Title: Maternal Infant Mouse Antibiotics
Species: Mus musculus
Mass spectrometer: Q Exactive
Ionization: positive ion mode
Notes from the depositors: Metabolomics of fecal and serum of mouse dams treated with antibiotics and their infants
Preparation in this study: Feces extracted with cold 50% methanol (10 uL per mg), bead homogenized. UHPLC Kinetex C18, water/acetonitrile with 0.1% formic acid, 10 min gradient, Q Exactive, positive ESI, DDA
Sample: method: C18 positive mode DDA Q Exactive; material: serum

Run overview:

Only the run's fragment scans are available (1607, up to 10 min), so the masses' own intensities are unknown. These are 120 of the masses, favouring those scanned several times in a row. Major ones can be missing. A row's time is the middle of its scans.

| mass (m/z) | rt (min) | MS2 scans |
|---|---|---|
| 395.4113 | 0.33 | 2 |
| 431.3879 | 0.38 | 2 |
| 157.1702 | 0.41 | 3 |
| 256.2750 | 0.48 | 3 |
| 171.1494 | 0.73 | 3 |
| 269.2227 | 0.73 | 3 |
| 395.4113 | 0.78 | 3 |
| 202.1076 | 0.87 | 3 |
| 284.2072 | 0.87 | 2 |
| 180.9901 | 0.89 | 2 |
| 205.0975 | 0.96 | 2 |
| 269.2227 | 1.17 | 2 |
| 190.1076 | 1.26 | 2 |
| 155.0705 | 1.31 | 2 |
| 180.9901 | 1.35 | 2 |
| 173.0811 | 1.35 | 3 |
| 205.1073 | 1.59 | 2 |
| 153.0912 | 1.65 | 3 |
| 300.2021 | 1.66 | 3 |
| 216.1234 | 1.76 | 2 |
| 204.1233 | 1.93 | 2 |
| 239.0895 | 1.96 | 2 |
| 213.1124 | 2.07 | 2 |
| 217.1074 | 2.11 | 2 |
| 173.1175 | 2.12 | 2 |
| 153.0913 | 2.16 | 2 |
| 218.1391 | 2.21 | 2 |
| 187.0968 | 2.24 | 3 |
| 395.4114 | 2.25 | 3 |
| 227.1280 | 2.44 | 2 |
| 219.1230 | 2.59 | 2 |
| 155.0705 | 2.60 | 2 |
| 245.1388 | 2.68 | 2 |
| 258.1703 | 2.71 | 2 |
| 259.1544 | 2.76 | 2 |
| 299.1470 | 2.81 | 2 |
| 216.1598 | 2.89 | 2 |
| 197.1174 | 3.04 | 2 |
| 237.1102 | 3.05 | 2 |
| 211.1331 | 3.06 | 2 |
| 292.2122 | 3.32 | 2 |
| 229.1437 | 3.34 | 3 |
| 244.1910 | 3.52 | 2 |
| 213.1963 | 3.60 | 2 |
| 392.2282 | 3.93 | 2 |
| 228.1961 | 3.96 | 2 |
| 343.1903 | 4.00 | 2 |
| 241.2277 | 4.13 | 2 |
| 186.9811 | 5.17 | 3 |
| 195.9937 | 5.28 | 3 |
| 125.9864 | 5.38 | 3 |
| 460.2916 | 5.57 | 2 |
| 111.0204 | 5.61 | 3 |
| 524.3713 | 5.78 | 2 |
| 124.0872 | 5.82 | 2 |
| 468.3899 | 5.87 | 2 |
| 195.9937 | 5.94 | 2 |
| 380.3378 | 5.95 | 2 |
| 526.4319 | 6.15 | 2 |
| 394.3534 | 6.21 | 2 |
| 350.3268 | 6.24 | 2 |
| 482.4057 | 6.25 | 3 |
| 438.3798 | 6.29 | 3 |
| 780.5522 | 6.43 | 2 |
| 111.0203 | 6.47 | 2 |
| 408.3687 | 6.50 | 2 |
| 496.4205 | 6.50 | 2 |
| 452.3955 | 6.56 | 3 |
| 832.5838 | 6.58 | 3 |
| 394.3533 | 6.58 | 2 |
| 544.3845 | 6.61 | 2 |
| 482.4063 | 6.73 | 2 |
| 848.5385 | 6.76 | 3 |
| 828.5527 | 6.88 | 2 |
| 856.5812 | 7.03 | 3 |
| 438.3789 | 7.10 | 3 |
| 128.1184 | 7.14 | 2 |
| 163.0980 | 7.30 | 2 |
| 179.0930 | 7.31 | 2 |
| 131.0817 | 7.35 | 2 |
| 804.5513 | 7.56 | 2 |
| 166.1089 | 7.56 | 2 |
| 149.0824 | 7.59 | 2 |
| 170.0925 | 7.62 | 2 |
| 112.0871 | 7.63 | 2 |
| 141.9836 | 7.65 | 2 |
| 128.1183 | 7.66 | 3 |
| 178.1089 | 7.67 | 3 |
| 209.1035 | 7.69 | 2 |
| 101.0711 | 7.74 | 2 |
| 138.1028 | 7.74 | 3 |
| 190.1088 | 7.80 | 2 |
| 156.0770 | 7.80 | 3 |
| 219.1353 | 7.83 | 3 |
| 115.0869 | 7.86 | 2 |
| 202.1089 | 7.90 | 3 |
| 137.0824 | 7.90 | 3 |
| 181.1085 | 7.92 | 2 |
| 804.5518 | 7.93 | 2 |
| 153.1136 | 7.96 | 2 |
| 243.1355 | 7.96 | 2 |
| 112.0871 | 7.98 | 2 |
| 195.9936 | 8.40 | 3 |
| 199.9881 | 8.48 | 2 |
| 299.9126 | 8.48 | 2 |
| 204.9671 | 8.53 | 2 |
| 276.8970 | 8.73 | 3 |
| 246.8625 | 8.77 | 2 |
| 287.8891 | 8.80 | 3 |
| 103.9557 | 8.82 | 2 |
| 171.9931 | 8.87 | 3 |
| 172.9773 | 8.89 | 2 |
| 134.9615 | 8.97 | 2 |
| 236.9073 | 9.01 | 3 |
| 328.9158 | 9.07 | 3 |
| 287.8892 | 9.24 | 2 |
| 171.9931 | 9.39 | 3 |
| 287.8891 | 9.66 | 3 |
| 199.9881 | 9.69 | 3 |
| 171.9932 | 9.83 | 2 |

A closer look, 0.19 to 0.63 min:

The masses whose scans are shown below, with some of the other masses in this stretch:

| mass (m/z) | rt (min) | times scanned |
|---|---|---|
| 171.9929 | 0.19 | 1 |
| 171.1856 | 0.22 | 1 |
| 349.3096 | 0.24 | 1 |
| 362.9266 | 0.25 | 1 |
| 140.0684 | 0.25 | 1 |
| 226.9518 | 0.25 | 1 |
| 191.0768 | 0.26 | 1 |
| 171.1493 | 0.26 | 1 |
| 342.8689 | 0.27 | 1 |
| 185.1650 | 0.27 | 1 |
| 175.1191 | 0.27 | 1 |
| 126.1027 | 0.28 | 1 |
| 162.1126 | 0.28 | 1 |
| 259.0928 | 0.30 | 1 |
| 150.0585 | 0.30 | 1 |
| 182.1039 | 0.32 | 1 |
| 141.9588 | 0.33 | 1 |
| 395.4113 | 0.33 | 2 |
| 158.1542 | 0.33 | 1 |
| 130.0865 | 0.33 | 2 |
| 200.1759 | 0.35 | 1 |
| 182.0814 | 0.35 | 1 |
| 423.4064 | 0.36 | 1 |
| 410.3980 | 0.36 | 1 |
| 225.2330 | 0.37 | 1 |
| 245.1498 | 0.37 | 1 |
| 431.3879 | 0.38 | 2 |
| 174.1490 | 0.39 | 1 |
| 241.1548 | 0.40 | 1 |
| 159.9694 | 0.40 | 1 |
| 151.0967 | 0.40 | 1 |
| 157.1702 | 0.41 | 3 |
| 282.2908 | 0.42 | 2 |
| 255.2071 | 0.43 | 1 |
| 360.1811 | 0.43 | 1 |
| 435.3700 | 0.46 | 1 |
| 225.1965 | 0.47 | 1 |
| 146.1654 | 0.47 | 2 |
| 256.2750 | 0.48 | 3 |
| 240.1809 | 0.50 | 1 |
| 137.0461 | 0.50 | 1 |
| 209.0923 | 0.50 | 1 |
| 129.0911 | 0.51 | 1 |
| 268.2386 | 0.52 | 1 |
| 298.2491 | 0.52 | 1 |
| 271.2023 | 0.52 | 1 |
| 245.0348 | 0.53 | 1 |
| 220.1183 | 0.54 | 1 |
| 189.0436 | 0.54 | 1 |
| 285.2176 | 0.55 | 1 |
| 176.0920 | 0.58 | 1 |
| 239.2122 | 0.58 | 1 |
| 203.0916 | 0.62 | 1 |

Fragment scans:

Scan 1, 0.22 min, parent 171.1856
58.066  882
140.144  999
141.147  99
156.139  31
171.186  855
C10H23N2+; most likely C10H22N2 as [M+H]+. No structure assigned. (p = 0.93).
Peaks:
- 58.066 C3H8N+ loss of C7H15N
- 140.144 C9H18N+ loss of CH5N
- 171.186 precursor
Structure candidates for C10H22N2 [M+H]+, most likely first:
- 0.40 N,2,2,6,6-pentamethylpiperidin-4-amine, CNC1CC(C)(C)NC(C)(C)C1
- 0.60 none of these

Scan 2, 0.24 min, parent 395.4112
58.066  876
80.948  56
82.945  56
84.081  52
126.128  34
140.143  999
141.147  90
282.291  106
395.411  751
HALS: 61260-55-7, C24H50N4, [M+H]+, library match (level 2). SMILES CC1(C)CC(NCCCCCCNC2CC(C)(C)NC(C)(C)C2)CC(C)(C)N1.
Peaks:
- 58.066 C3H8N+
- 84.081 C5H10N+ tetrahydropyridinium (piperidine type)
- 126.128 C8H16N+
- 140.143 C9H18N+ (*C1CC(C)(C)NC(C)(C)C1)
- 282.291 C17H36N3+ loss of C7H15N
- 395.411 precursor

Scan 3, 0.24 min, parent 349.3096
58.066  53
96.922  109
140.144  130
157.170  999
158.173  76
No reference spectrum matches. Formula: undetermined. Fragments with one fitting formula: 157.170 C9H21N2+, 140.144 C9H18N+, 58.066 C3H8N+.

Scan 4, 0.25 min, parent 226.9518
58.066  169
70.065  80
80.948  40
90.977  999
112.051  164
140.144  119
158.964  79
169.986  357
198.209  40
Likely salt cluster ion. A better scan would help confirm this. (p = 0.95)

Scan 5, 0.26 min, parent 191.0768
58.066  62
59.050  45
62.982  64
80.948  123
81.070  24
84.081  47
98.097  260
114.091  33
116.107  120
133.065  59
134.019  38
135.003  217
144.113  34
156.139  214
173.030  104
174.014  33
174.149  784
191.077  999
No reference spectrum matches. Formula: undetermined.

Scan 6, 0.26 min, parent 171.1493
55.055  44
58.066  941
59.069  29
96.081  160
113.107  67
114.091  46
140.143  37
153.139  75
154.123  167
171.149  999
C9H19N2O+; most likely C9H18N2O as [M+H]+. No structure assigned. (p = 0.98).
Peaks:
- 55.055 C4H7+ loss of C5H12N2O
- 58.066 C3H8N+ loss of C6H11NO
- 96.081 C6H10N+ loss of C3H9NO
- 113.107 C6H13N2+ loss of C3H6O
- 114.091 C6H12NO+ loss of C3H7N
- 153.139 C9H17N2+ loss of H2O
- 154.123 C9H16NO+ loss of NH3
- 171.149 precursor
Structure candidates for C9H18N2O [M+H]+, most likely first:
- 0.38 CC1(C)CC(=NO)CC(C)(C)N1
- 0.62 none of these

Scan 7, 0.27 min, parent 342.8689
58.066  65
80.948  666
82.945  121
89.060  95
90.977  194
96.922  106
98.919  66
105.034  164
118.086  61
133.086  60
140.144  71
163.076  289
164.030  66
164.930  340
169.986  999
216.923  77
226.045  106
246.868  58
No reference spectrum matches. Formula: undetermined. Fragments with one fitting formula: 140.144 C9H18N+, 133.086 C6H13O3+, 118.086 C5H12NO2+, 89.060 C4H9O2+, 58.066 C3H8N+.

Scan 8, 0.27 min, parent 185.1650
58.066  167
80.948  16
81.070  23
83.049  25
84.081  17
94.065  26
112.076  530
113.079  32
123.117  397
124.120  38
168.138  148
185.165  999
Ion formula C10H21N2O+; adduct and structure open. (p = 1.00).
Peaks:
- 58.066 C3H8N+ loss of C7H13NO
- 81.070 C6H9+ loss of C4H12N2O
- 83.049 C5H7O+ loss of C5H14N2
- 94.065 C6H8N+
- 112.076 C6H10NO+ loss of C4H11N
- 123.117 C9H15+ loss of CH6N2O
- 168.138 C10H18NO+ loss of NH3
- 185.165 precursor

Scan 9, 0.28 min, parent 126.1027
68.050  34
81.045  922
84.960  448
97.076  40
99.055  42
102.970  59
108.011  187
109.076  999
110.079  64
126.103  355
C6H12N3+; most likely C6H11N3 as [M+H]+. No structure assigned. (p = 0.98).
Peaks:
- 81.045 C4H5N2+ loss of C2H7N
- 97.076 C5H9N2+ loss of CH3N
- 109.076 C6H9N2+ loss of NH3
- 126.103 precursor

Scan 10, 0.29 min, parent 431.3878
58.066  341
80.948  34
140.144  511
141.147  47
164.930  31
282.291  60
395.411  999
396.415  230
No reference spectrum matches. Formula: undetermined. Losses from the precursor: HCl to 395.411. Fragments with one fitting formula: 140.144 C9H18N+, 58.066 C3H8N+.

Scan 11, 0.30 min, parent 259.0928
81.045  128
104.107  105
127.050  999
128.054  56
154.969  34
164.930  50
C10H15N2O6+; most likely C10H14N2O6 as [M+H]+. No structure assigned. (p = 0.97).
Peaks:
- 81.045 C4H5N2+ loss of C6H10O6
- 127.050 C5H7N2O2+ loss of C5H8O4
Structure candidates for C10H14N2O6 [M+H]+, most likely first:
- 0.35 Imidazoleacetic acid riboside, O=C(O)Cc1cn(C2OC(CO)C(O)C2O)cn1
- 0.05 O=C(O)Cc1cncn1C1OC(CO)C(O)C1O
- 0.60 none of these

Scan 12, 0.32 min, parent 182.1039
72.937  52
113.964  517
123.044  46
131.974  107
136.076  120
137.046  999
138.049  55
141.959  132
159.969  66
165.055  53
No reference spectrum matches. Formula: undetermined. Losses from the precursor: C2H7N to 137.046. Fragments with one fitting formula: 137.046 C5H5N4O+, 136.076 C8H10NO+.

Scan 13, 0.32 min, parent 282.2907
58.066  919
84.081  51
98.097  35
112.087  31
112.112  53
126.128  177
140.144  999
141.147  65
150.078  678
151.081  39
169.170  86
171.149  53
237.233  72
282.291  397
C17H36N3+; most likely C17H35N3 as [M+H]+. No structure assigned. (p = 0.93).
Peaks:
- 58.066 C3H8N+
- 84.081 C5H10N+ loss of C12H26N2
- 112.112 C7H14N+ loss of C10H22N2
- 126.128 C8H16N+ loss of C9H20N2
- 140.144 C9H18N+ loss of C8H18N2
- 169.170 C10H21N2+ loss of C7H15N
- 237.233 C15H29N2+ loss of C2H7N
- 282.291 precursor
Structure candidates for C17H35N3 [M+H]+, most likely first:
- 0.12 CC1CN(C)C(C)CC1NC1CC(C)(C)NC(C)(C)C1
- 0.88 none of these

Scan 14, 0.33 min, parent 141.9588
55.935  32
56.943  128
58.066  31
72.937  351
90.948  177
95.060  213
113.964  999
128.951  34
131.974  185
Likely inorganic or metal-containing ion. (p = 0.80)

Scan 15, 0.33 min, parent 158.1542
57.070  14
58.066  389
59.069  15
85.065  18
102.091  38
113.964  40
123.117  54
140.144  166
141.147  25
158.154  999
[M+H]+ of C9H19NO, probably 2,2,6,6-Tetramethyl-4-piperidinol, CC1(C)CC(O)CC(C)(C)N1. (p = 0.74).
Peaks:
- 58.066 C3H8N+ loss of C6H12O
- 85.065 C5H9O+ loss of C4H11N
- 102.091 C5H12NO+ loss of C4H8
- 123.117 C9H15+ loss of H2O + NH3
- 140.144 C9H18N+ loss of H2O
- 158.154 precursor
Structure candidates for C9H19NO [M+H]+, most likely first:
- 0.74 2,2,6,6-Tetramethyl-4-piperidinol, CC1(C)CC(O)CC(C)(C)N1
- 0.26 none of these

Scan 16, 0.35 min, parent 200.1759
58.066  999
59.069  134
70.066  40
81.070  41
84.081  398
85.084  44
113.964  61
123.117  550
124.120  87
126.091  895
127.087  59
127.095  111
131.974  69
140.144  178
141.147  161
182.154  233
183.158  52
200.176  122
C10H22N3O+; most likely C10H21N3O as [M+H]+. No structure assigned. (p = 0.82).
Peaks:
- 58.066 C3H8N+ loss of C7H14N2O
- 70.066 C4H8N+ loss of C6H14N2O
- 81.070 C6H9+ loss of C4H13N3O
- 84.081 C5H10N+ loss of C5H12N2O
- 123.117 C9H15+ loss of CH7N3O
- 126.091 C7H12NO+ loss of C3H10N2
- 127.087 C6H11N2O+ loss of C4H11N
- 140.144 C9H18N+ loss of CH4N2O
- 200.176 precursor

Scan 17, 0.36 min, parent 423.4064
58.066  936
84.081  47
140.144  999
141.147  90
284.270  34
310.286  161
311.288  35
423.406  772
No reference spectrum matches. Tentative formulas, best first: C25H51N4O+, score 0.80. Top candidate: [M+H]+ of C25H50N4O. Assuming C25H51N4O+: fragments: 310.286 C18H36N3O+, 140.144 C9H18N+, 84.081 C5H10N+, 58.066 C3H8N+.

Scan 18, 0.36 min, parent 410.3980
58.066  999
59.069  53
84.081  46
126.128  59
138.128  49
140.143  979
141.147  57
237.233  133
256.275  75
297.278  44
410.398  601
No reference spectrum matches. Formula: undetermined. Fragments with one fitting formula: 140.143 C9H18N+, 126.128 C8H16N+, 58.066 C3H8N+.

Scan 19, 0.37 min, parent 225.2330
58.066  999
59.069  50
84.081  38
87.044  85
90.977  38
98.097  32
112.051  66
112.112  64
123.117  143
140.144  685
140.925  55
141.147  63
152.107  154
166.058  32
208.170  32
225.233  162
C14H29N2+; most likely C14H28N2 as [M+H]+. No structure assigned. (p = 0.98).
Peaks:
- 58.066 C3H8N+ loss of C11H21N
- 112.112 C7H14N+ loss of C7H15N
- 123.117 C9H15+ loss of C5H14N2
- 140.144 C9H18N+ loss of C5H11N
- 225.233 precursor

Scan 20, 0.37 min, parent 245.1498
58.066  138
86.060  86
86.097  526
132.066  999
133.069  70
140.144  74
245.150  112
[M+H]+ of C11H20N2O4; a weak lead is CC(C)CC(N)C(=O)N1CC(O)CC1C(=O)O or something close to it. (p = 0.69).
Peaks:
- 58.066 C3H8N+ loss of C8H13NO4
- 86.060 C4H8NO+ loss of C7H13NO3
- 86.097 C5H12N+ loss of C6H9NO4
- 132.066 C5H10NO3+ loss of C6H11NO
- 140.144 C9H18N+ loss of C2H3NO4
- 245.150 precursor

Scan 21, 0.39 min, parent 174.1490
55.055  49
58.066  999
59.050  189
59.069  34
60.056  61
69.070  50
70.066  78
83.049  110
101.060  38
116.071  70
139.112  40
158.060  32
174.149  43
C9H20NO2+; most likely C9H19NO2 as [M+H]+. No structure assigned. (p = 0.84).
Peaks:
- 55.055 C4H7+ loss of C5H13NO2
- 58.066 C3H8N+ loss of C6H12O2
- 59.050 C3H7O+ loss of C6H13NO
- 69.070 C5H9+ loss of C4H11NO2
- 70.066 C4H8N+ loss of C5H12O2
- 83.049 C5H7O+
- 116.071 C5H10NO2+ loss of C4H10
- 174.149 precursor

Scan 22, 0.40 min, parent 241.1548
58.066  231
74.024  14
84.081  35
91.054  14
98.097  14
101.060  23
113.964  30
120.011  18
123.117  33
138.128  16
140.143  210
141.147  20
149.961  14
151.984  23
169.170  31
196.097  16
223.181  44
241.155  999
Ion formula probably C12H21N2O3+. (p = 0.59).
Peaks:
- 58.066 C3H8N+ loss of C9H13NO3
- 74.024 C2H4NO2+ loss of C10H17NO
- 84.081 C5H10N+ loss of C7H11NO3
- 91.054 C7H7+ loss of C5H14N2O3
- 98.097 C6H12N+ loss of C6H9NO3
- 101.060 C5H9O2+ loss of C7H12N2O
- 123.117 C9H15+ loss of C3H6N2O3
- 138.128 C9H16N+ loss of C3H5NO3
- 140.143 C9H18N+ loss of C3H3NO3
- 169.170 C10H21N2+ loss of C2O3
- 196.097 C10H14NO3+ loss of C2H7N
- 241.155 precursor

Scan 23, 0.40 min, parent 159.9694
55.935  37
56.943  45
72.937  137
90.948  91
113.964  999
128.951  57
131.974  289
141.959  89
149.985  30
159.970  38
Likely inorganic or metal-containing ion. (p = 0.80)

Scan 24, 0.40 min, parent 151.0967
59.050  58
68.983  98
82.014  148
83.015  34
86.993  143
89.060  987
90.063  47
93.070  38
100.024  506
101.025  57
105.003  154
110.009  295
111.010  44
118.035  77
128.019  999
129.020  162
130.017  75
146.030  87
Ion formula C6H15O4+; adduct and structure open. Some main peaks are unassigned, so the spectrum may be mixed.

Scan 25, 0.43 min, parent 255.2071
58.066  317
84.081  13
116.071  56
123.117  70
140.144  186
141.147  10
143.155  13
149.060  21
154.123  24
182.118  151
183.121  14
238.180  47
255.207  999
Ion formula C14H27N2O2+; adduct and structure open. (p = 0.99).
Peaks:
- 58.066 C3H8N+ loss of C11H19NO2
- 84.081 C5H10N+ loss of C9H17NO2
- 116.071 C5H10NO2+ loss of C9H17N
- 123.117 C9H15+ loss of C5H12N2O2
- 140.144 C9H18N+ loss of C5H9NO2
- 143.155 C8H19N2+ loss of C6H8O2
- 154.123 C9H16NO+ loss of C5H11NO
- 182.118 C10H16NO2+ loss of C4H11N
- 238.180 C14H24NO2+ loss of NH3
- 255.207 precursor

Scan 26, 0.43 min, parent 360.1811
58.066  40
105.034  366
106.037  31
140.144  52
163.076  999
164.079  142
[M+NH4]+ of C20H22O5; best candidate, uncertain: Di(propylene glycol) dibenzoate, CC(COCC(C)OC(=O)c1ccccc1)OC(=O)c1ccccc1. (p = 0.62).
Peaks:
- 105.034 C7H5O+
- 163.076 C10H11O2+ loss of C10H15NO3
Structure candidates for C20H22O5 [M+NH4]+, most likely first:
- 0.62 Di(propylene glycol) dibenzoate, CC(COCC(C)OC(=O)c1ccccc1)OC(=O)c1ccccc1
- 0.14 2-(2-benzoyloxypropoxy)propyl benzoate, CC(COC(=O)c1ccccc1)OCC(C)OC(=O)c1ccccc1
- 0.06 2-(1-benzoyloxypropan-2-yloxy)propyl benzoate, CC(COC(=O)c1ccccc1)OC(C)COC(=O)c1ccccc1
- 0.04 3-(3-benzoyloxypropoxy)propyl benzoate, O=C(OCCCOCCCOC(=O)c1ccccc1)c1ccccc1
- 0.14 none of these

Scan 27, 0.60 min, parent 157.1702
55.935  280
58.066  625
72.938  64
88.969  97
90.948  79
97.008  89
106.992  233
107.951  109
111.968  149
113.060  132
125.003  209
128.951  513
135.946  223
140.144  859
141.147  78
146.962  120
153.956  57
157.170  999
Ion formula C9H21N2+; adduct and structure open.

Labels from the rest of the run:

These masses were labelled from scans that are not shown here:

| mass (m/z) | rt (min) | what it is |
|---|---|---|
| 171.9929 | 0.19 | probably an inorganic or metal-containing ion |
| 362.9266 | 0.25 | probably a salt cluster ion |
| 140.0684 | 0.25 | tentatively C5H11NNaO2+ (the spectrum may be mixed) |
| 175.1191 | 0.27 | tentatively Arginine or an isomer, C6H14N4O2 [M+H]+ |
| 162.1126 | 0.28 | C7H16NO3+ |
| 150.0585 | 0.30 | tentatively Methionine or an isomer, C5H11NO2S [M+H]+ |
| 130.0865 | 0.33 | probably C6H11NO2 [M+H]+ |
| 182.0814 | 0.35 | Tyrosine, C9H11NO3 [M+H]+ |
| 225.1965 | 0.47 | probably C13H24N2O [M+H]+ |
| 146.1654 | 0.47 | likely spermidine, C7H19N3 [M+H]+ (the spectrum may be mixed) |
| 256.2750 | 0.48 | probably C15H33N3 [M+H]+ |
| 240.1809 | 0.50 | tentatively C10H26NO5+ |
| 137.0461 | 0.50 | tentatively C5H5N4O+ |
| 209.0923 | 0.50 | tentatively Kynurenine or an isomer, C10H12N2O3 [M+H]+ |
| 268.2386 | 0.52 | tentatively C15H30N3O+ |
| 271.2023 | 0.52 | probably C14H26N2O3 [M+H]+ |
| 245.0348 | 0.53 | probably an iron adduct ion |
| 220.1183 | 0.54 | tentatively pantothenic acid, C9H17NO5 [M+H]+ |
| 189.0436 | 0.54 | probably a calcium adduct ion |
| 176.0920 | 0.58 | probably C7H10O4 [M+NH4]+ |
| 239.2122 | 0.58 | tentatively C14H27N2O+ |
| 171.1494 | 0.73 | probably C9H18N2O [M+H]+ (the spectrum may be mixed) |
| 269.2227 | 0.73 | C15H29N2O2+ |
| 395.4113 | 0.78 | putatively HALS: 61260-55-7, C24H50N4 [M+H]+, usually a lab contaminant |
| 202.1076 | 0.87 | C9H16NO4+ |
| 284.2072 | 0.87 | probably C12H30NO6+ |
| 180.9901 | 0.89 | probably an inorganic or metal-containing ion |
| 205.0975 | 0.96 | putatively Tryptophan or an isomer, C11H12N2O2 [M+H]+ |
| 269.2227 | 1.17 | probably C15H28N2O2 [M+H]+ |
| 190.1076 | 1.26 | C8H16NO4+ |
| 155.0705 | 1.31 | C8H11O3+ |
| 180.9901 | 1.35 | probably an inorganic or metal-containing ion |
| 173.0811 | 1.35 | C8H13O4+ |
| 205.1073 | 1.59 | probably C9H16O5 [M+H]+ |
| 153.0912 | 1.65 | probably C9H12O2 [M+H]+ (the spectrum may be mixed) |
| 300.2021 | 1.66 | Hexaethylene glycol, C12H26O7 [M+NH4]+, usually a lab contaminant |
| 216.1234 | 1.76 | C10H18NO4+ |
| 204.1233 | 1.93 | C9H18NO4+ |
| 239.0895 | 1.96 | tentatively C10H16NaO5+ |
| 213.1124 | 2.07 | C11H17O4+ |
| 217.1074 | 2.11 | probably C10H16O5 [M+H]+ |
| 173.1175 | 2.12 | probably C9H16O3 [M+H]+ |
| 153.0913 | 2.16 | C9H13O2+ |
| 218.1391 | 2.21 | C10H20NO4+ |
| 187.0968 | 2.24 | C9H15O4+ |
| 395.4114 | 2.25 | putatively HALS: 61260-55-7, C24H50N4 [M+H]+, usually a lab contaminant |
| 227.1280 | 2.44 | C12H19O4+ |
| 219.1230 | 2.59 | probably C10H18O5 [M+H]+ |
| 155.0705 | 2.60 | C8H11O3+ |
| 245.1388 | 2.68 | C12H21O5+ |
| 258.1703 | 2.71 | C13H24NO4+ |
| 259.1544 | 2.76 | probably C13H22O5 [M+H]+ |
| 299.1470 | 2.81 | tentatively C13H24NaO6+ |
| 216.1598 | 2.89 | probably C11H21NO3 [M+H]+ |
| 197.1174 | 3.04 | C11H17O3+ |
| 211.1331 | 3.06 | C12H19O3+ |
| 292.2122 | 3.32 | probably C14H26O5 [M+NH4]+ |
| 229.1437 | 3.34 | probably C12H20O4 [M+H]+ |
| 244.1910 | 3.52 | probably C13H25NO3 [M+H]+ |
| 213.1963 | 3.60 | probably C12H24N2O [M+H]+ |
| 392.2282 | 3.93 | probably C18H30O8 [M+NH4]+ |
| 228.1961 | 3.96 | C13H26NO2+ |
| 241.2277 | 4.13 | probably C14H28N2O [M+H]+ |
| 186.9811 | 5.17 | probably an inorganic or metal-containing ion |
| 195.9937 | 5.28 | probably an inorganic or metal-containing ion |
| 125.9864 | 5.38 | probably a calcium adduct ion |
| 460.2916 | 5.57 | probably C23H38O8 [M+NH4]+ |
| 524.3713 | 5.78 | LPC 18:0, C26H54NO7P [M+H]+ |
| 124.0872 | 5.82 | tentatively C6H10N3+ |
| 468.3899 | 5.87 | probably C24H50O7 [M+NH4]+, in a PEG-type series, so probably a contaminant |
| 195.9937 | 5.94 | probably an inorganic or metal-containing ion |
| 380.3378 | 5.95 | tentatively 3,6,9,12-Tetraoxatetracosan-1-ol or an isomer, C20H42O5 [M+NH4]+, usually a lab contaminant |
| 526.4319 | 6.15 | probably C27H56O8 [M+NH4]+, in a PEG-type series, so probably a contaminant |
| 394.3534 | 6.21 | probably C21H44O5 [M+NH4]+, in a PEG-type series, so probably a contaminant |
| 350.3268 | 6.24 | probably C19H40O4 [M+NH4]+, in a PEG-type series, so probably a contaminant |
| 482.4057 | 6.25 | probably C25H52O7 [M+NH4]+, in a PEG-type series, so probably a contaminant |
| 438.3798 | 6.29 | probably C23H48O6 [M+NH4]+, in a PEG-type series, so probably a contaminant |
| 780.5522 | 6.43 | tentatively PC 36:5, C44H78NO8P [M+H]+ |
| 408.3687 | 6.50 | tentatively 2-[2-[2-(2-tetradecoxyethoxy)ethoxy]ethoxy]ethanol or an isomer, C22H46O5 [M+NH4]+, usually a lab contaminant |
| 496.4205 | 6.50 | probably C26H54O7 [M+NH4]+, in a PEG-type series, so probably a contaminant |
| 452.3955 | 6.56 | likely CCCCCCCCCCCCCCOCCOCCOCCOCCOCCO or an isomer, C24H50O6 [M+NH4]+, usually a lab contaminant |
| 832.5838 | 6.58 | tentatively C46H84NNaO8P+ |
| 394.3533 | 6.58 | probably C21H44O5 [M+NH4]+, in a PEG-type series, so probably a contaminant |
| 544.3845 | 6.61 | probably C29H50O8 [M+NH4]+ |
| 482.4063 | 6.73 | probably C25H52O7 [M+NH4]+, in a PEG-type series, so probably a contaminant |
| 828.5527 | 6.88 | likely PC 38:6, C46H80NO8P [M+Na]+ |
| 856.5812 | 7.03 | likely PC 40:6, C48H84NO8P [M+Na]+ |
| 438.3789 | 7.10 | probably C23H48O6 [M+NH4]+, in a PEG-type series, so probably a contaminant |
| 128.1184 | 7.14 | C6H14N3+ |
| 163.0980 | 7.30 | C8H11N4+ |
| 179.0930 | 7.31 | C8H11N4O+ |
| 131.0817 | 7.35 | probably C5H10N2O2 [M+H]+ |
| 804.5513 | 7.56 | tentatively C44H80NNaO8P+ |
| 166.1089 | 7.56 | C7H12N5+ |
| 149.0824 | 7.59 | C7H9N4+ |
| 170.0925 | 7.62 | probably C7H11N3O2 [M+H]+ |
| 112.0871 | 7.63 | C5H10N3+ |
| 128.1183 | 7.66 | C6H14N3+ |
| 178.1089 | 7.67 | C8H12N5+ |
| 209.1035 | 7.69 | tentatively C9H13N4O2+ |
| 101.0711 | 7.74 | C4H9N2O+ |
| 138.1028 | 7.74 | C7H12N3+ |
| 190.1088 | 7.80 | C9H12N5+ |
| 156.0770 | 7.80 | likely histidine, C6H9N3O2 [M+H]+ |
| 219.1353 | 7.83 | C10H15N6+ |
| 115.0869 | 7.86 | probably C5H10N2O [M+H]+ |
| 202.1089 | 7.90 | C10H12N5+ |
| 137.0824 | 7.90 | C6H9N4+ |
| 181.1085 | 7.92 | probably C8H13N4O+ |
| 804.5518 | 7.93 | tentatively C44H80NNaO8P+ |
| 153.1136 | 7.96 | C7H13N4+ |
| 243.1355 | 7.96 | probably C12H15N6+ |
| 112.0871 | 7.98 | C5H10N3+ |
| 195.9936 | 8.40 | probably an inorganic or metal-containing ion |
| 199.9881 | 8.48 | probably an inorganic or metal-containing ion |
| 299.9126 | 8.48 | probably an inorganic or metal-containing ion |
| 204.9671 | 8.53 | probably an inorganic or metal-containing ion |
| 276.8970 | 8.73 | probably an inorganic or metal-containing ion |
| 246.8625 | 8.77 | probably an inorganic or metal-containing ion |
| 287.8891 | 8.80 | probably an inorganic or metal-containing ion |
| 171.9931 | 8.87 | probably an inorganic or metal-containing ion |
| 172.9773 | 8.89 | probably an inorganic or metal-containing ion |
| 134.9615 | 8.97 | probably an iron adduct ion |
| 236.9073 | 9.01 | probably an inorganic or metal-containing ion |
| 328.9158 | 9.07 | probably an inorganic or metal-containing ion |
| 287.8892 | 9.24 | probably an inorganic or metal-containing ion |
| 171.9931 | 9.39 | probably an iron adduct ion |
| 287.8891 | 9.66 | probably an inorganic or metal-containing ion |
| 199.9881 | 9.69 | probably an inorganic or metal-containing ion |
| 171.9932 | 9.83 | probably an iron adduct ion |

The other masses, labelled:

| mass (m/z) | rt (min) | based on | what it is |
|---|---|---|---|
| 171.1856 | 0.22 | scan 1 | probably C10H22N2 [M+H]+ |
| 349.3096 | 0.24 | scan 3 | no label |
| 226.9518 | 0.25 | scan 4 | probably a salt cluster ion |
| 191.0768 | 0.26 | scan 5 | no label |
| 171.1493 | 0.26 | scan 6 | probably C9H18N2O [M+H]+ |
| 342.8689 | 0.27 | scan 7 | no label |
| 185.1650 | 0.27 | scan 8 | C10H21N2O+ |
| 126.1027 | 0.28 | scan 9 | probably C6H11N3 [M+H]+ |
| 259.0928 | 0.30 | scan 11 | probably C10H14N2O6 [M+H]+ |
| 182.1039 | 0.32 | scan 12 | no label |
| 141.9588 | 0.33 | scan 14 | probably an inorganic or metal-containing ion |
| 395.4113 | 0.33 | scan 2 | putatively HALS: 61260-55-7, C24H50N4 [M+H]+, usually a lab contaminant |
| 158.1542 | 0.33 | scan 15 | likely 2,2,6,6-Tetramethyl-4-piperidinol, C9H19NO [M+H]+, usually a lab contaminant |
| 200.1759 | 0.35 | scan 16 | probably C10H21N3O [M+H]+ |
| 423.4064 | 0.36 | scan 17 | no label |
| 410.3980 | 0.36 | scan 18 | no label |
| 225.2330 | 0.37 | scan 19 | probably C14H28N2 [M+H]+ |
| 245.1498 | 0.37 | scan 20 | tentatively CC(C)CC(N)C(=O)N1CC(O)CC1C(=O)O or an isomer, C11H20N2O4 [M+H]+ |
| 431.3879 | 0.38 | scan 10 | no label |
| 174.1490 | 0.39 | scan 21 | probably C9H19NO2 [M+H]+ |
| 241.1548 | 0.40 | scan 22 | tentatively C12H21N2O3+ |
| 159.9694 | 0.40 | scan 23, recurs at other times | probably an inorganic or metal-containing ion (perhaps background, or a peak's tail) |
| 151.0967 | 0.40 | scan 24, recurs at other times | probably C6H15O4+ (the spectrum may be mixed) (perhaps background, or a peak's tail) |
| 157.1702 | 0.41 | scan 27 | probably C9H21N2+ |
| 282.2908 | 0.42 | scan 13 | probably C17H35N3 [M+H]+ |
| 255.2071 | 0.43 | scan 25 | C14H27N2O2+ |
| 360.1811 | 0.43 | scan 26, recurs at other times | tentatively Di(propylene glycol) dibenzoate, C20H22O5 [M+NH4]+, usually a lab contaminant (perhaps background, or a peak's tail) |
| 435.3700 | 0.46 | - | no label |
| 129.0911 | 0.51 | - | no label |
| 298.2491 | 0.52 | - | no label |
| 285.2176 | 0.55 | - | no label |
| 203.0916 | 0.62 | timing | probably [M+H-NH3]+ of the molecule that gives 220.1183 (tentatively pantothenic acid) |
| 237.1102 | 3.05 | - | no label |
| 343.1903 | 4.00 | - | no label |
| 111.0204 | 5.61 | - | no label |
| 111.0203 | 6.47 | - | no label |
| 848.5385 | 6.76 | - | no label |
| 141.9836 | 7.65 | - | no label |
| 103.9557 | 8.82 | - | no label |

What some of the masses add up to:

- At 0.54 min, 2 masses probably come from one molecule, tentatively pantothenic acid (C9H17NO5): 220.1183 [M+H]+ and 203.0916 [M+H-NH3]+.